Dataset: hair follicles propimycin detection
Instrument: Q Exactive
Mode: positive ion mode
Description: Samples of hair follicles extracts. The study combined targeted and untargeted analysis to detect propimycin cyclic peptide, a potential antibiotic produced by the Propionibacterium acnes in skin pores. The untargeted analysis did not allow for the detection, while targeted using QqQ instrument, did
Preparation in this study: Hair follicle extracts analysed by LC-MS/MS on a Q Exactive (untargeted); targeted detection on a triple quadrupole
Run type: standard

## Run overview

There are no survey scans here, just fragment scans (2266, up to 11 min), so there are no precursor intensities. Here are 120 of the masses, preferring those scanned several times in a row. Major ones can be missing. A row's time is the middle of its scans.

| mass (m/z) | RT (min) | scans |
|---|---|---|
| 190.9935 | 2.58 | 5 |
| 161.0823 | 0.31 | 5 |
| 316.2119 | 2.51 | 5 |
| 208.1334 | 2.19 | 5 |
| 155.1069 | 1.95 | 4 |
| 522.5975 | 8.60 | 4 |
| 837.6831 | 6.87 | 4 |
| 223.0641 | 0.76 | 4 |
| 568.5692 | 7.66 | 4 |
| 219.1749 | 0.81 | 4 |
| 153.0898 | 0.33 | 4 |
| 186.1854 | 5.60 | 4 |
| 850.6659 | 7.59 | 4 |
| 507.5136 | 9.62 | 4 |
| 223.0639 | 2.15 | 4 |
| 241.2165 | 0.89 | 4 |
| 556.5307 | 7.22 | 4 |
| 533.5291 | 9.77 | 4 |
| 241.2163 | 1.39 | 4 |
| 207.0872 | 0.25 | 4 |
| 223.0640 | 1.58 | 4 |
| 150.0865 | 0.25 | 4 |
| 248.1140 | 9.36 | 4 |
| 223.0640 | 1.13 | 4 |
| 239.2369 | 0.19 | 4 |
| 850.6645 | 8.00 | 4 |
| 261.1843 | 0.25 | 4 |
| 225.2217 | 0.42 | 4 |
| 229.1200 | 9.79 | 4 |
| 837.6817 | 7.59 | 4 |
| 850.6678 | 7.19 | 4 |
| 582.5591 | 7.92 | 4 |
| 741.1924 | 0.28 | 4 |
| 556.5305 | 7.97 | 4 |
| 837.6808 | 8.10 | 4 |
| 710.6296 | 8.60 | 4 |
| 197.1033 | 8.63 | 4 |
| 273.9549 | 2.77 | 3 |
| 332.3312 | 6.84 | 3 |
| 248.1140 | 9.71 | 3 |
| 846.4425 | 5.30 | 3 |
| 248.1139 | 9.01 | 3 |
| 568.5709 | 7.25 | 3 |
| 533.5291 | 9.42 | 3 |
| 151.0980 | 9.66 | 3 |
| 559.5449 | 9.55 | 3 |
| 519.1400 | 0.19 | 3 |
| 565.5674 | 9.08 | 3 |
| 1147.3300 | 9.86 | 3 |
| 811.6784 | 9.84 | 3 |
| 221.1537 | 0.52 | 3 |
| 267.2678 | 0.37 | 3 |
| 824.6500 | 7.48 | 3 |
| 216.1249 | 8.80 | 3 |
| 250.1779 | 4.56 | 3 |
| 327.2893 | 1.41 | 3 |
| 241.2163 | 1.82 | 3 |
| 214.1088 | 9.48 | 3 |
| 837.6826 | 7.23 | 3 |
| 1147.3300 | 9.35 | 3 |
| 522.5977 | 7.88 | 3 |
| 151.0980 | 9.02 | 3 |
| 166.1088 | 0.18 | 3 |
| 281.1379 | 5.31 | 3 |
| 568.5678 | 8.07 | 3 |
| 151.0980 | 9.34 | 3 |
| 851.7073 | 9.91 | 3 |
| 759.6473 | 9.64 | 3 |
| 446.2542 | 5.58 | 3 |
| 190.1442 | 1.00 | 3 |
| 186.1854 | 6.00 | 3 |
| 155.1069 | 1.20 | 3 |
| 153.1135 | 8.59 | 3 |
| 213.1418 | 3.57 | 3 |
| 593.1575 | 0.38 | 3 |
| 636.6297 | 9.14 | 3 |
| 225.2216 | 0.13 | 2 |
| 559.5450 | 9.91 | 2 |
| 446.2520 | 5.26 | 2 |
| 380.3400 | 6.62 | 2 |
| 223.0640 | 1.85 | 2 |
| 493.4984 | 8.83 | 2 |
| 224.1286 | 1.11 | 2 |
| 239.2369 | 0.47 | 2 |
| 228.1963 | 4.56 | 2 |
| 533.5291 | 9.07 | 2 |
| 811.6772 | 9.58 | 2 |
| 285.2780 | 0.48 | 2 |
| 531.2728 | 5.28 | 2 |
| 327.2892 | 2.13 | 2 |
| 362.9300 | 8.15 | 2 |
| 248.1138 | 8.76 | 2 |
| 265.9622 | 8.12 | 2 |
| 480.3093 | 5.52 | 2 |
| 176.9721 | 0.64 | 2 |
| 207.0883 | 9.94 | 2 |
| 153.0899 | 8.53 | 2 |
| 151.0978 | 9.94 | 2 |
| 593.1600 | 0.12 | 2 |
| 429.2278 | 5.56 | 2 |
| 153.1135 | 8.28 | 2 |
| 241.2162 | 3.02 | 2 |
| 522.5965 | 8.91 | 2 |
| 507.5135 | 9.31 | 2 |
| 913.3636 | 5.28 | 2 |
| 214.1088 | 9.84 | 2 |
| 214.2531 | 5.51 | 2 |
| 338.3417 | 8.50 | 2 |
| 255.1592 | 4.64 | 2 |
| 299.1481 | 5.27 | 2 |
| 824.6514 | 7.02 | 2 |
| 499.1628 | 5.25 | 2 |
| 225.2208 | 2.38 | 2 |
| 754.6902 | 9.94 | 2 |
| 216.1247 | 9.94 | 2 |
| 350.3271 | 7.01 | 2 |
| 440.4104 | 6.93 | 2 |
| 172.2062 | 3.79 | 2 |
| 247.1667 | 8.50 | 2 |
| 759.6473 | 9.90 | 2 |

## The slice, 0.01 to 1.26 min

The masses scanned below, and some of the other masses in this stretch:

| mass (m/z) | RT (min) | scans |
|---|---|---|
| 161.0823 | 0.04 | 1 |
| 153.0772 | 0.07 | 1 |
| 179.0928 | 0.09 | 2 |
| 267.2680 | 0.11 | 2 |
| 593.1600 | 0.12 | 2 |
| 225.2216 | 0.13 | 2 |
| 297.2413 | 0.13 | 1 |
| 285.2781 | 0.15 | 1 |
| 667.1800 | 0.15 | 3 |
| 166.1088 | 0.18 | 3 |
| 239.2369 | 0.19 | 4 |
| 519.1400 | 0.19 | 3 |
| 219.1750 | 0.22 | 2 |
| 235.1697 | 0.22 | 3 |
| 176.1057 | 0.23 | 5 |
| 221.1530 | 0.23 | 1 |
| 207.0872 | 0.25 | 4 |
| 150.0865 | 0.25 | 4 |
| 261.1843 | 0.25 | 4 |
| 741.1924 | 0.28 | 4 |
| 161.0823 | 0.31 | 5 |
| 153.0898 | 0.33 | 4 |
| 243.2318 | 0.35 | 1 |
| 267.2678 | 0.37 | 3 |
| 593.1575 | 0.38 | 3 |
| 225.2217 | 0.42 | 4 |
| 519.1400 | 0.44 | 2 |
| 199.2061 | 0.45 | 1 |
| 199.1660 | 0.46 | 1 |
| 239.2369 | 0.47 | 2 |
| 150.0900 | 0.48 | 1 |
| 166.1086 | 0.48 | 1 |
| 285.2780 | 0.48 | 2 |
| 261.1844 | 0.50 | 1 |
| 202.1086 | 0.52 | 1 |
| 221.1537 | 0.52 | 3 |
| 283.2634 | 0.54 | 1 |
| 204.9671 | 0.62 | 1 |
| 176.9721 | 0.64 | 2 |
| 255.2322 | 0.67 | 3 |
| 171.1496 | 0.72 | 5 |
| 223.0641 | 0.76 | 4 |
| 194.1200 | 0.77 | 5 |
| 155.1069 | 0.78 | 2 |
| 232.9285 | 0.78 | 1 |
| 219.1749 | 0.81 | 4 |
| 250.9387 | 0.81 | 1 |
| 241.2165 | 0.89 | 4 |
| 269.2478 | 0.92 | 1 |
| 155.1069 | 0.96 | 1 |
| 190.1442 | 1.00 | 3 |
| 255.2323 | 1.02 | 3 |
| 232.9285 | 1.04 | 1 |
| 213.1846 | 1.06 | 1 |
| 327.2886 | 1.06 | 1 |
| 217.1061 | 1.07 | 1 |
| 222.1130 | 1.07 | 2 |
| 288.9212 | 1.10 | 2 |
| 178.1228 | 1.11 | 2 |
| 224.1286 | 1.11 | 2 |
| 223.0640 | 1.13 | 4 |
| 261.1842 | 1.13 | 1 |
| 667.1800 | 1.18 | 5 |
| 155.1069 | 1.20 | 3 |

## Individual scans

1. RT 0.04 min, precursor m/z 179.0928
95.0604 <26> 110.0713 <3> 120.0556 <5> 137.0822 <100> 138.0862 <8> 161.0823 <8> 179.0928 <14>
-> C8H11N4O+; most likely C8H10N4O as [M+H]+. No structure assigned.
Peaks:
95.0604 = C5H7N2+ (loss of C3H4N2O)
120.0556 = C6H6N3+ (loss of C2H5NO)
137.0822 = C6H9N4+ (loss of C2H2O)
161.0823 = C8H9N4+ (loss of H2O)
179.0928 = precursor

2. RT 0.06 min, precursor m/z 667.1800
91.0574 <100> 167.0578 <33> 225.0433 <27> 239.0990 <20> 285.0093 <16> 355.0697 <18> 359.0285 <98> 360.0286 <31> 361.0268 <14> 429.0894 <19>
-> Likely siloxane background ion.

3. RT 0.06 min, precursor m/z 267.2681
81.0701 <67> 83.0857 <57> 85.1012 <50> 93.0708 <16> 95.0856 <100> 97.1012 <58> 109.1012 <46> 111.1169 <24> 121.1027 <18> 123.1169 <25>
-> Composition C18H35O+; not identified further.
Peaks:
81.0701 = C6H9+
83.0857 = C6H11+
85.1012 = C6H13+
93.0708 = C7H9+
95.0856 = C7H11+
97.1012 = C7H13+
109.1012 = C8H13+
111.1169 = C8H15+
123.1169 = C9H15+

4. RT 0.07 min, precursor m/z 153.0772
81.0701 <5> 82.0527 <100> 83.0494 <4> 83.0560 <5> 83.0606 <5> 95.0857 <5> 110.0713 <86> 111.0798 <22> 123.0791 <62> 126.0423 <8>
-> Composition C6H9N4O+; not identified further.
Peaks:
83.0606 = C4H7N2+ (loss of C2H2N2O)
110.0713 = C5H8N3+ (loss of HNCO)

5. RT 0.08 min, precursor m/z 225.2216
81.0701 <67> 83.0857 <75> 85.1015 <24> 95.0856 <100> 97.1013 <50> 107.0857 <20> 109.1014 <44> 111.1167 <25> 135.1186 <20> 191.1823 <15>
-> Composition C15H29O+; not identified further.
Peaks:
81.0701 = C6H9+
83.0857 = C6H11+
85.1015 = C6H13+
95.0856 = C7H11+
97.1013 = C7H13+
107.0857 = C8H11+
109.1014 = C8H13+
111.1167 = C8H15+

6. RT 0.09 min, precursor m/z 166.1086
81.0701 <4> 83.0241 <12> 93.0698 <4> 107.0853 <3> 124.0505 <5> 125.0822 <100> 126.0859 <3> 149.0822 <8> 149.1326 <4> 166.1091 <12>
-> Composition C7H12N5+; not identified further.
Peaks:
125.0822 = C5H9N4+ (loss of C2H3N)
149.0822 = C7H9N4+ (loss of NH3)
166.1091 = precursor

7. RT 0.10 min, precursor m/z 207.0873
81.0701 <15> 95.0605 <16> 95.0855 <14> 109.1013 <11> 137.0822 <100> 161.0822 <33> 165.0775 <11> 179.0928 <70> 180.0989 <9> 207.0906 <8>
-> Composition C9H11N4O2+; not identified further.
Peaks:
81.0701 = C6H9+
95.0605 = C5H7N2+
95.0855 = C7H11+
137.0822 = C6H9N4+ (loss of C3H2O2)
161.0822 = C8H9N4+ (loss of CH2O2)
165.0775 = C7H9N4O+ (loss of C2H2O)
179.0928 = C8H11N4O+ (loss of CO)

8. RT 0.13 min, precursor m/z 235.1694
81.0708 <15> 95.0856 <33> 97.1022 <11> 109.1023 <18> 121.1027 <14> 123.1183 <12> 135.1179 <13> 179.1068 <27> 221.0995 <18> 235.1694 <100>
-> C15H23O2+; most likely C15H22O2 as [M+H]+. No structure assigned.
Peaks:
81.0708 = C6H9+
95.0856 = C7H11+
97.1022 = C7H13+
109.1023 = C8H13+
135.1179 = C10H15+
179.1068 = C11H15O2+ (loss of C4H8)
235.1694 = precursor
Chance of each structure for C15H22O2 [M+H]+:
3,5-Ditert-butyl-4-hydroxybenzaldehyde, CC(C)(C)c1cc(C=O)cc(C(C)(C)C)c1O 17%
3,5-Di-tert-butylsalicylaldehyde, CC(C)(C)c1cc(C=O)c(O)c(C(C)(C)C)c1 5%
other 78%

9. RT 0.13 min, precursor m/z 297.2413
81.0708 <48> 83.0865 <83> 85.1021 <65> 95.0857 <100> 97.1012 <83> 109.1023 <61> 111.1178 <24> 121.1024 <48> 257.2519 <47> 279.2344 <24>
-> The ion is best explained as C18H33O3+.
Peaks:
81.0708 = C6H9+
83.0865 = C6H11+
85.1021 = C6H13+
95.0857 = C7H11+
97.1012 = C7H13+
109.1023 = C8H13+
111.1178 = C8H15+
121.1024 = C9H13+

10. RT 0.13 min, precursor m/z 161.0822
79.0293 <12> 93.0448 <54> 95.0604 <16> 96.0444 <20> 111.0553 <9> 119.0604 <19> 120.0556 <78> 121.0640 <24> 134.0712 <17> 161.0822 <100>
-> Composition C8H9N4+; not identified further.
Peaks:
79.0293 = C4H3N2+ (loss of C4H6N2)
93.0448 = C5H5N2+ (loss of C3H4N2)
95.0604 = C5H7N2+ (loss of C3H2N2)
119.0604 = C7H7N2+ (loss of CH2N2)
120.0556 = C6H6N3+ (loss of C2H3N)
134.0712 = C7H8N3+ (loss of HCN)
161.0822 = precursor

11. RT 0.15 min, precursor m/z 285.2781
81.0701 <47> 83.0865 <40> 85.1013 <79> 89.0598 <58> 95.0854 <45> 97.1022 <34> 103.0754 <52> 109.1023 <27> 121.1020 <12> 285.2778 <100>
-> [M+H]+ of C18H36O2; a weak lead is stearic acid, CCCCCCCCCCCCCCCCCC(=O)O or something close to it. Likely class: Fatty Acyls.
Peaks:
81.0701 = C6H9+
83.0865 = C6H11+
85.1013 = C6H13+
95.0854 = C7H11+
97.1022 = C7H13+
103.0754 = C5H11O2+
109.1023 = C8H13+
121.1020 = C9H13+
285.2778 = precursor

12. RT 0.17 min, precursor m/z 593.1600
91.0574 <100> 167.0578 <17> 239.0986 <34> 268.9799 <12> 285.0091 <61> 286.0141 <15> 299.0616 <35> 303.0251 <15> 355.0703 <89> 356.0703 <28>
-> Likely siloxane background ion.

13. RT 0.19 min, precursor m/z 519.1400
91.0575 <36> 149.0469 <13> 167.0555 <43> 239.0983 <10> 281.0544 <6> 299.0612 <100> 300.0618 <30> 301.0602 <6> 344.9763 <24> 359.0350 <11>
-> Likely siloxane background ion.

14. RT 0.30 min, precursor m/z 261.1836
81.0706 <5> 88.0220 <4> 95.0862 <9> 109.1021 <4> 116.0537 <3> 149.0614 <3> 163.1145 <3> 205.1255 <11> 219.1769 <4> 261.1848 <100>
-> Tentative composition C17H25O2+. A better scan would help confirm this.

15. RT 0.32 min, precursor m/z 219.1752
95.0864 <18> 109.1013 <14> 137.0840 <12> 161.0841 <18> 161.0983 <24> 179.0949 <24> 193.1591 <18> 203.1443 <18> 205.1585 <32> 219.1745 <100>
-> Composition C15H23O+; not identified further.
Peaks:
95.0864 = C7H11+
109.1013 = C8H13+
193.1591 = C13H21O+ (loss of C2H2)
203.1443 = C14H19O+ (loss of CH4)
205.1585 = C14H21O+ (loss of CH2)
219.1745 = precursor

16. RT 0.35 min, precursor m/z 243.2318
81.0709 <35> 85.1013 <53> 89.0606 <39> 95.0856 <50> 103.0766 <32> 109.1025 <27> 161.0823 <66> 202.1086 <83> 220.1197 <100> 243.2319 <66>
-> C15H31O2+; most likely C15H30O2 as [M+H]+. No structure assigned.
Peaks:
81.0709 = C6H9+
85.1013 = C6H13+
95.0856 = C7H11+
103.0766 = C5H11O2+
109.1025 = C8H13+
243.2319 = precursor

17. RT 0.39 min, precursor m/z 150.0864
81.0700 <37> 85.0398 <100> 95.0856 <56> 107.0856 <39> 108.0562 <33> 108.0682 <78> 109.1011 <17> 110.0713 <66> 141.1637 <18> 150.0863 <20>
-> Unknown.

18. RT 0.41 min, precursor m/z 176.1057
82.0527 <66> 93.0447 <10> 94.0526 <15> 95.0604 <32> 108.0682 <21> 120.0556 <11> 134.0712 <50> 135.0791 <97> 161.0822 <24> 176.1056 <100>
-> Tentative composition C11H14NO+. A better scan would help confirm this.

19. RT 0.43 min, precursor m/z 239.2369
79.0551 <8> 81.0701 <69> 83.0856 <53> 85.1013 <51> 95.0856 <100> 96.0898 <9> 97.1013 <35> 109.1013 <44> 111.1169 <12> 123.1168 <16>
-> Composition C16H31O+; not identified further. Likely class: Fatty Acyls.
Peaks:
79.0551 = C6H7+
81.0701 = C6H9+
83.0856 = C6H11+
85.1013 = C6H13+
95.0856 = C7H11+
97.1013 = C7H13+
109.1013 = C8H13+
111.1169 = C8H15+
123.1168 = C9H15+

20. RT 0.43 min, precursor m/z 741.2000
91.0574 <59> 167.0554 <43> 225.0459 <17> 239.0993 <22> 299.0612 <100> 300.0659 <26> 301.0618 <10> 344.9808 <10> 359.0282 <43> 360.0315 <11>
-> Likely siloxane background ion.

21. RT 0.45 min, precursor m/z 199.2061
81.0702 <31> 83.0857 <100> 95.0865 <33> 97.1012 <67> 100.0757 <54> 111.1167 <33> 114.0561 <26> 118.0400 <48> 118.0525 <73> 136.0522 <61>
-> Tentative composition C13H27O+. Much of the strong signal is not assigned to this ion.

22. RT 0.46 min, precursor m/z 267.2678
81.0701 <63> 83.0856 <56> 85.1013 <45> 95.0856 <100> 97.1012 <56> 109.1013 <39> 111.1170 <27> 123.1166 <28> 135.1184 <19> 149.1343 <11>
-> Composition C18H35O+; not identified further.
Peaks:
81.0701 = C6H9+
83.0856 = C6H11+
85.1013 = C6H13+
95.0856 = C7H11+
97.1012 = C7H13+
109.1013 = C8H13+
111.1170 = C8H15+
123.1166 = C9H15+

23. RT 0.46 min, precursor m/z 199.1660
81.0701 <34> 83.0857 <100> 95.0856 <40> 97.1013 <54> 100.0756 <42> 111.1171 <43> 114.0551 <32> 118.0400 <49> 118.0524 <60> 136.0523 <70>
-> Not annotated.

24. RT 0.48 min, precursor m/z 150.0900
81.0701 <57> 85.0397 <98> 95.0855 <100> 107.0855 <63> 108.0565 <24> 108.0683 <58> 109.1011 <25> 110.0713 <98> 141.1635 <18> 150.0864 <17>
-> Small ions: 107.0855 C8H11+, 95.0855 C7H11+, 81.0701 C6H9+.

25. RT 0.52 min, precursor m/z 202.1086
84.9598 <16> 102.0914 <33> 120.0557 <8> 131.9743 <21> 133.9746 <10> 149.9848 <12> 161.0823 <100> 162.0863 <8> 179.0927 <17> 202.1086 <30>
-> Composition C10H12N5+; not identified further. A better scan would help confirm this.
Peaks:
120.0557 = C6H6N3+ (loss of C4H6N2)
161.0823 = C8H9N4+ (loss of C2H3N)
202.1086 = precursor

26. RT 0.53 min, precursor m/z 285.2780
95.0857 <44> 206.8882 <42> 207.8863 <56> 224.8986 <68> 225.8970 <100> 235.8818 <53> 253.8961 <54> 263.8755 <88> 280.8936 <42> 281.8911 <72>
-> Composition C18H37O2+; not identified further. A better scan would help confirm this. Much of the strong signal is not assigned to this ion.

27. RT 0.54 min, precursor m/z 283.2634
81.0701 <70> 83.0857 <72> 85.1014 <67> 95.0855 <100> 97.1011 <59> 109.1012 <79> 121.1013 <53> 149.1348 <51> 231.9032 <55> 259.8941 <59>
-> C18H35O2+; most likely C18H34O2 as [M+H]+. No structure assigned. Likely class: Fatty Acyls.
Peaks:
81.0701 = C6H9+
83.0857 = C6H11+
85.1014 = C6H13+
95.0855 = C7H11+
97.1011 = C7H13+
109.1012 = C8H13+
121.1013 = C9H13+

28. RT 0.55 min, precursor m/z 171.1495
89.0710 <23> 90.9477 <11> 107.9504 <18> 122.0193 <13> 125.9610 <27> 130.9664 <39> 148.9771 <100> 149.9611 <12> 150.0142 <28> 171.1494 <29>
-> Tentative composition C9H19N2O+. A better scan would help confirm this. Much of the strong signal is not assigned to this ion.

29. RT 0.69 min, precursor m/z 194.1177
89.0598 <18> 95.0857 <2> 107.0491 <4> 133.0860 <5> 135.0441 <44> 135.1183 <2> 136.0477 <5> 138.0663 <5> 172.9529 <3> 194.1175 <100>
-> Composition C11H16NO2+; not identified further.
Peaks:
95.0857 = C7H11+ (loss of C4H5NO2)
107.0491 = C7H7O+ (loss of C4H9NO)
135.0441 = C8H7O2+ (loss of C3H9N)
194.1175 = precursor

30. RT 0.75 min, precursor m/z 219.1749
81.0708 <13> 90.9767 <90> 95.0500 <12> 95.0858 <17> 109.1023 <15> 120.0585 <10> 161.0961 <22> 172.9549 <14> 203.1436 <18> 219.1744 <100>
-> Tentative composition C15H23O+.

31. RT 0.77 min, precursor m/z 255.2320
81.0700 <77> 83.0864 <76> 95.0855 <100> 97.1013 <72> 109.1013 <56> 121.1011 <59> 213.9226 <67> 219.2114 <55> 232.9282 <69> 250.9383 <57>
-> Composition C16H31O2+; not identified further. Likely class: Fatty Acyls.
Peaks:
81.0700 = C6H9+
83.0864 = C6H11+
95.0855 = C7H11+
97.1013 = C7H13+
109.1013 = C8H13+
121.1011 = C9H13+
219.2114 = C16H27+ (loss of 2 H2O)

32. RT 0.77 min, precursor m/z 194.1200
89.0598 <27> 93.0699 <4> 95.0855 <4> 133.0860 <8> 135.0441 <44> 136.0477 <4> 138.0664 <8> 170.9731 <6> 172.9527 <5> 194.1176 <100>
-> Composition C11H16NO2+; not identified further.
Peaks:
93.0699 = C7H9+
95.0855 = C7H11+ (loss of C4H5NO2)
135.0441 = C8H7O2+ (loss of C3H9N)
194.1176 = precursor

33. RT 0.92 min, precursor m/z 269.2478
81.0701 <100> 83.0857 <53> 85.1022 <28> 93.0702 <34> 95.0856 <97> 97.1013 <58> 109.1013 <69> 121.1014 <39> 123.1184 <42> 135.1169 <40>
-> Composition C17H33O2+; not identified further.
Peaks:
81.0701 = C6H9+
83.0857 = C6H11+
85.1022 = C6H13+
93.0702 = C7H9+
95.0856 = C7H11+
97.1013 = C7H13+
109.1013 = C8H13+
121.1014 = C9H13+
135.1169 = C10H15+

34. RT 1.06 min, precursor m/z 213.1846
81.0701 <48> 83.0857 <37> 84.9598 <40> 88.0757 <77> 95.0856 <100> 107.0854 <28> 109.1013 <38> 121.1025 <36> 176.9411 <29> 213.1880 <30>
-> C13H25O2+; most likely C13H24O2 as [M+H]+. No structure assigned.
Peaks:
81.0701 = C6H9+
83.0857 = C6H11+
95.0856 = C7H11+
107.0854 = C8H11+
109.1013 = C8H13+

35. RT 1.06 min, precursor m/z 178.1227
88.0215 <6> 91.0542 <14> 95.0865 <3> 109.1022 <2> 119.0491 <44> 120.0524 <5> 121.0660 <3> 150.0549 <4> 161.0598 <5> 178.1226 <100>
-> Composition C11H16NO+; not identified further.
Peaks:
91.0542 = C7H7+ (loss of C4H9NO)
95.0865 = C7H11+ (loss of C4H5NO)
109.1022 = C8H13+ (loss of C3H3NO)
119.0491 = C8H7O+ (loss of C3H9N)
121.0660 = C8H9O+ (loss of C3H7N)
178.1226 = precursor

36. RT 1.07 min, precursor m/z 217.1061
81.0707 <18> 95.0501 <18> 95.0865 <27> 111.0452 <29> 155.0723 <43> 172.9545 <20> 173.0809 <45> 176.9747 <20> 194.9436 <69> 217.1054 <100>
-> Composition C10H17O5+; not identified further. A better scan would help confirm this.

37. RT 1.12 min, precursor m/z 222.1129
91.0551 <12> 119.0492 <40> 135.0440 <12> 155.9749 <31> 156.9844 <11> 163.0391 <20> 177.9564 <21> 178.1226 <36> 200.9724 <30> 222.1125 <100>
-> Composition C12H16NO3+; not identified further.
Peaks:
91.0551 = C7H7+
119.0492 = C8H7O+
135.0440 = C8H7O2+ (loss of C4H9NO)
163.0391 = C9H7O3+ (loss of C3H9N)
178.1226 = C11H16NO+ (loss of CO2)
222.1125 = precursor

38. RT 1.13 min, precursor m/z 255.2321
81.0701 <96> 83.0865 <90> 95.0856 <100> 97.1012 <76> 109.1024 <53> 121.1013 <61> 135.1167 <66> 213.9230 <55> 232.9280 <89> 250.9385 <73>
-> Composition C16H31O2+; not identified further.
Peaks:
81.0701 = C6H9+
83.0865 = C6H11+
95.0856 = C7H11+
97.1012 = C7H13+
109.1024 = C8H13+
121.1013 = C9H13+
135.1167 = C10H15+

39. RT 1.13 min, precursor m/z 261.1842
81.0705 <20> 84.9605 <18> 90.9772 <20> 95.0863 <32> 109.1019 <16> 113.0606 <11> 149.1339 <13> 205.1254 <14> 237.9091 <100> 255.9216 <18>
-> Small ions: 113.0606 C6H9O2+, 109.1019 C8H13+, 95.0863 C7H11+, 81.0705 C6H9+.

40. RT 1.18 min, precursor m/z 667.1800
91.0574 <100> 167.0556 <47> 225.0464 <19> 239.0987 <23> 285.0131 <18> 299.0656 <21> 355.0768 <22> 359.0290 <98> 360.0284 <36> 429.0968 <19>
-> Likely siloxane background ion.

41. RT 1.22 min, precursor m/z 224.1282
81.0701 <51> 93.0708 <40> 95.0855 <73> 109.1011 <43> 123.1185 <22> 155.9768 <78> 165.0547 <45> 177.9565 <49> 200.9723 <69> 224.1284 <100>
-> Tentative composition C12H18NO3+. This spectrum alone may not be enough to confirm it.

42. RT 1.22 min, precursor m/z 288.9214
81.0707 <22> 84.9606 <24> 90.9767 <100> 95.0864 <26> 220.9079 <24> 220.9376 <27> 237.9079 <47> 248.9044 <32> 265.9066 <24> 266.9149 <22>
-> Likely inorganic or metal-containing ion.

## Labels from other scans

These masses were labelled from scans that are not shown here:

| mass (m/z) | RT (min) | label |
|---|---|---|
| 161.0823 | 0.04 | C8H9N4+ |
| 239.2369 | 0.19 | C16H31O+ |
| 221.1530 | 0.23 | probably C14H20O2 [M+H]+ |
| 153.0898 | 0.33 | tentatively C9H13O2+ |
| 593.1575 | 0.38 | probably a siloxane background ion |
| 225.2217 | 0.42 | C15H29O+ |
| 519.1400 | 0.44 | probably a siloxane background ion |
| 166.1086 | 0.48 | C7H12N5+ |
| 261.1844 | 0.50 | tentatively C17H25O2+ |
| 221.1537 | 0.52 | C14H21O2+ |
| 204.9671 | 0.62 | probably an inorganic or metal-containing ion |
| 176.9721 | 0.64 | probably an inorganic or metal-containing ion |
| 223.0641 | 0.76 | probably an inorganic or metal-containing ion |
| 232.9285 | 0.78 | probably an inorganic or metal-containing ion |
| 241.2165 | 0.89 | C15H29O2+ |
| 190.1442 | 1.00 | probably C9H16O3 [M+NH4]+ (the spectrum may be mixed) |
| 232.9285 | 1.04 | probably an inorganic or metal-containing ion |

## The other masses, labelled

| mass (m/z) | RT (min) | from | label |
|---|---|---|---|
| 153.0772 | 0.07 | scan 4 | C6H9N4O+ |
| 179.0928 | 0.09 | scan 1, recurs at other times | probably C8H10N4O [M+H]+ (perhaps background, or a peak's tail) |
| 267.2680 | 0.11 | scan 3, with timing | probably [M+H-H2O]+ of the molecule that gives 285.2781 (tentatively stearic acid or an isomer) |
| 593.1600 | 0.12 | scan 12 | probably a siloxane background ion |
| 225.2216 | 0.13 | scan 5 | C15H29O+ |
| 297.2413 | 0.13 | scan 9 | C18H33O3+ |
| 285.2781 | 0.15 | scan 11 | tentatively stearic acid or an isomer, C18H36O2 [M+H]+ |
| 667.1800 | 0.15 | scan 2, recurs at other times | probably a siloxane background ion (perhaps background, or a peak's tail) |
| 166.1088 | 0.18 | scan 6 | C7H12N5+ |
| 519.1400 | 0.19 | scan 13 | probably a siloxane background ion |
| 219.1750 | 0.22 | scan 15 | C15H23O+ |
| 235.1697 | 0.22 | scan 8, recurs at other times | probably C15H22O2 [M+H]+ (perhaps background, or a peak's tail) |
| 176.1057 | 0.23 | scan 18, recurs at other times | tentatively C11H14NO+ (perhaps background, or a peak's tail) |
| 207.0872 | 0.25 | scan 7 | C9H11N4O2+ |
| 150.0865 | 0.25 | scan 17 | unknown |
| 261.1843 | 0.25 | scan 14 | tentatively C17H25O2+ |
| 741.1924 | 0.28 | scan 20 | probably a siloxane background ion |
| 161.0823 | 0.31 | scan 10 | C8H9N4+ |
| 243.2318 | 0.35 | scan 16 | probably C15H30O2 [M+H]+ |
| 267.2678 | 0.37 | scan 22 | C18H35O+ |
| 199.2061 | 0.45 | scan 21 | tentatively C13H27O+ (the spectrum may be mixed) |
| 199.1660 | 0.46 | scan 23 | unknown |
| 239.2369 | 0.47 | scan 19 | C16H31O+ |
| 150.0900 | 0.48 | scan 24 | unknown |
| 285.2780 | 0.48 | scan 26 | probably C18H37O2+ (the spectrum may be mixed) |
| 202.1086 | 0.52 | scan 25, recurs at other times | probably C10H12N5+ (perhaps background, or a peak's tail) |
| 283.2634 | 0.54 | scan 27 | probably C18H34O2 [M+H]+ |
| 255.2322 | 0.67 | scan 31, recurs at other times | C16H31O2+ (perhaps background, or a peak's tail) |
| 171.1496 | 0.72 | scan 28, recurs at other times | tentatively C9H19N2O+ (the spectrum may be mixed) (perhaps background, or a peak's tail) |
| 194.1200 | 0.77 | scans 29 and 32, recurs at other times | C11H16NO2+ (perhaps background, or a peak's tail) |
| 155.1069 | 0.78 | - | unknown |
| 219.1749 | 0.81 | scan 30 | tentatively C15H23O+ |
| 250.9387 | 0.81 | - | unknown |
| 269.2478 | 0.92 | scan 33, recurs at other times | C17H33O2+ (perhaps background, or a peak's tail) |
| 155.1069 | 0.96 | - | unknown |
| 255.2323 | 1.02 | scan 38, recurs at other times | C16H31O2+ (perhaps background, or a peak's tail) |
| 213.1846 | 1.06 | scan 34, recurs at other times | probably C13H24O2 [M+H]+ (perhaps background, or a peak's tail) |
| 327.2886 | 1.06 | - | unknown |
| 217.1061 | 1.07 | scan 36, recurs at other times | probably C10H17O5+ (perhaps background, or a peak's tail) |
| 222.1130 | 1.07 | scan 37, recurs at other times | C12H16NO3+ (perhaps background, or a peak's tail) |
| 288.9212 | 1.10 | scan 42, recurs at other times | probably an inorganic or metal-containing ion (perhaps background, or a peak's tail) |
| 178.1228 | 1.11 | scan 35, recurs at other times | C11H16NO+ (perhaps background, or a peak's tail) |
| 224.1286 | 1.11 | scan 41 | tentatively C12H18NO3+ |
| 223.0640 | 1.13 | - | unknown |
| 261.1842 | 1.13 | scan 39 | unknown |
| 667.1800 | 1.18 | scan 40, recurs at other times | probably a siloxane background ion (perhaps background, or a peak's tail) |
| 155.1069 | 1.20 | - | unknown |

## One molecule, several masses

- At 0.15 min, 2 masses probably come from one molecule, tentatively stearic acid or an isomer (C18H36O2): 285.2781 [M+H]+ and 267.2680 [M+H-H2O]+.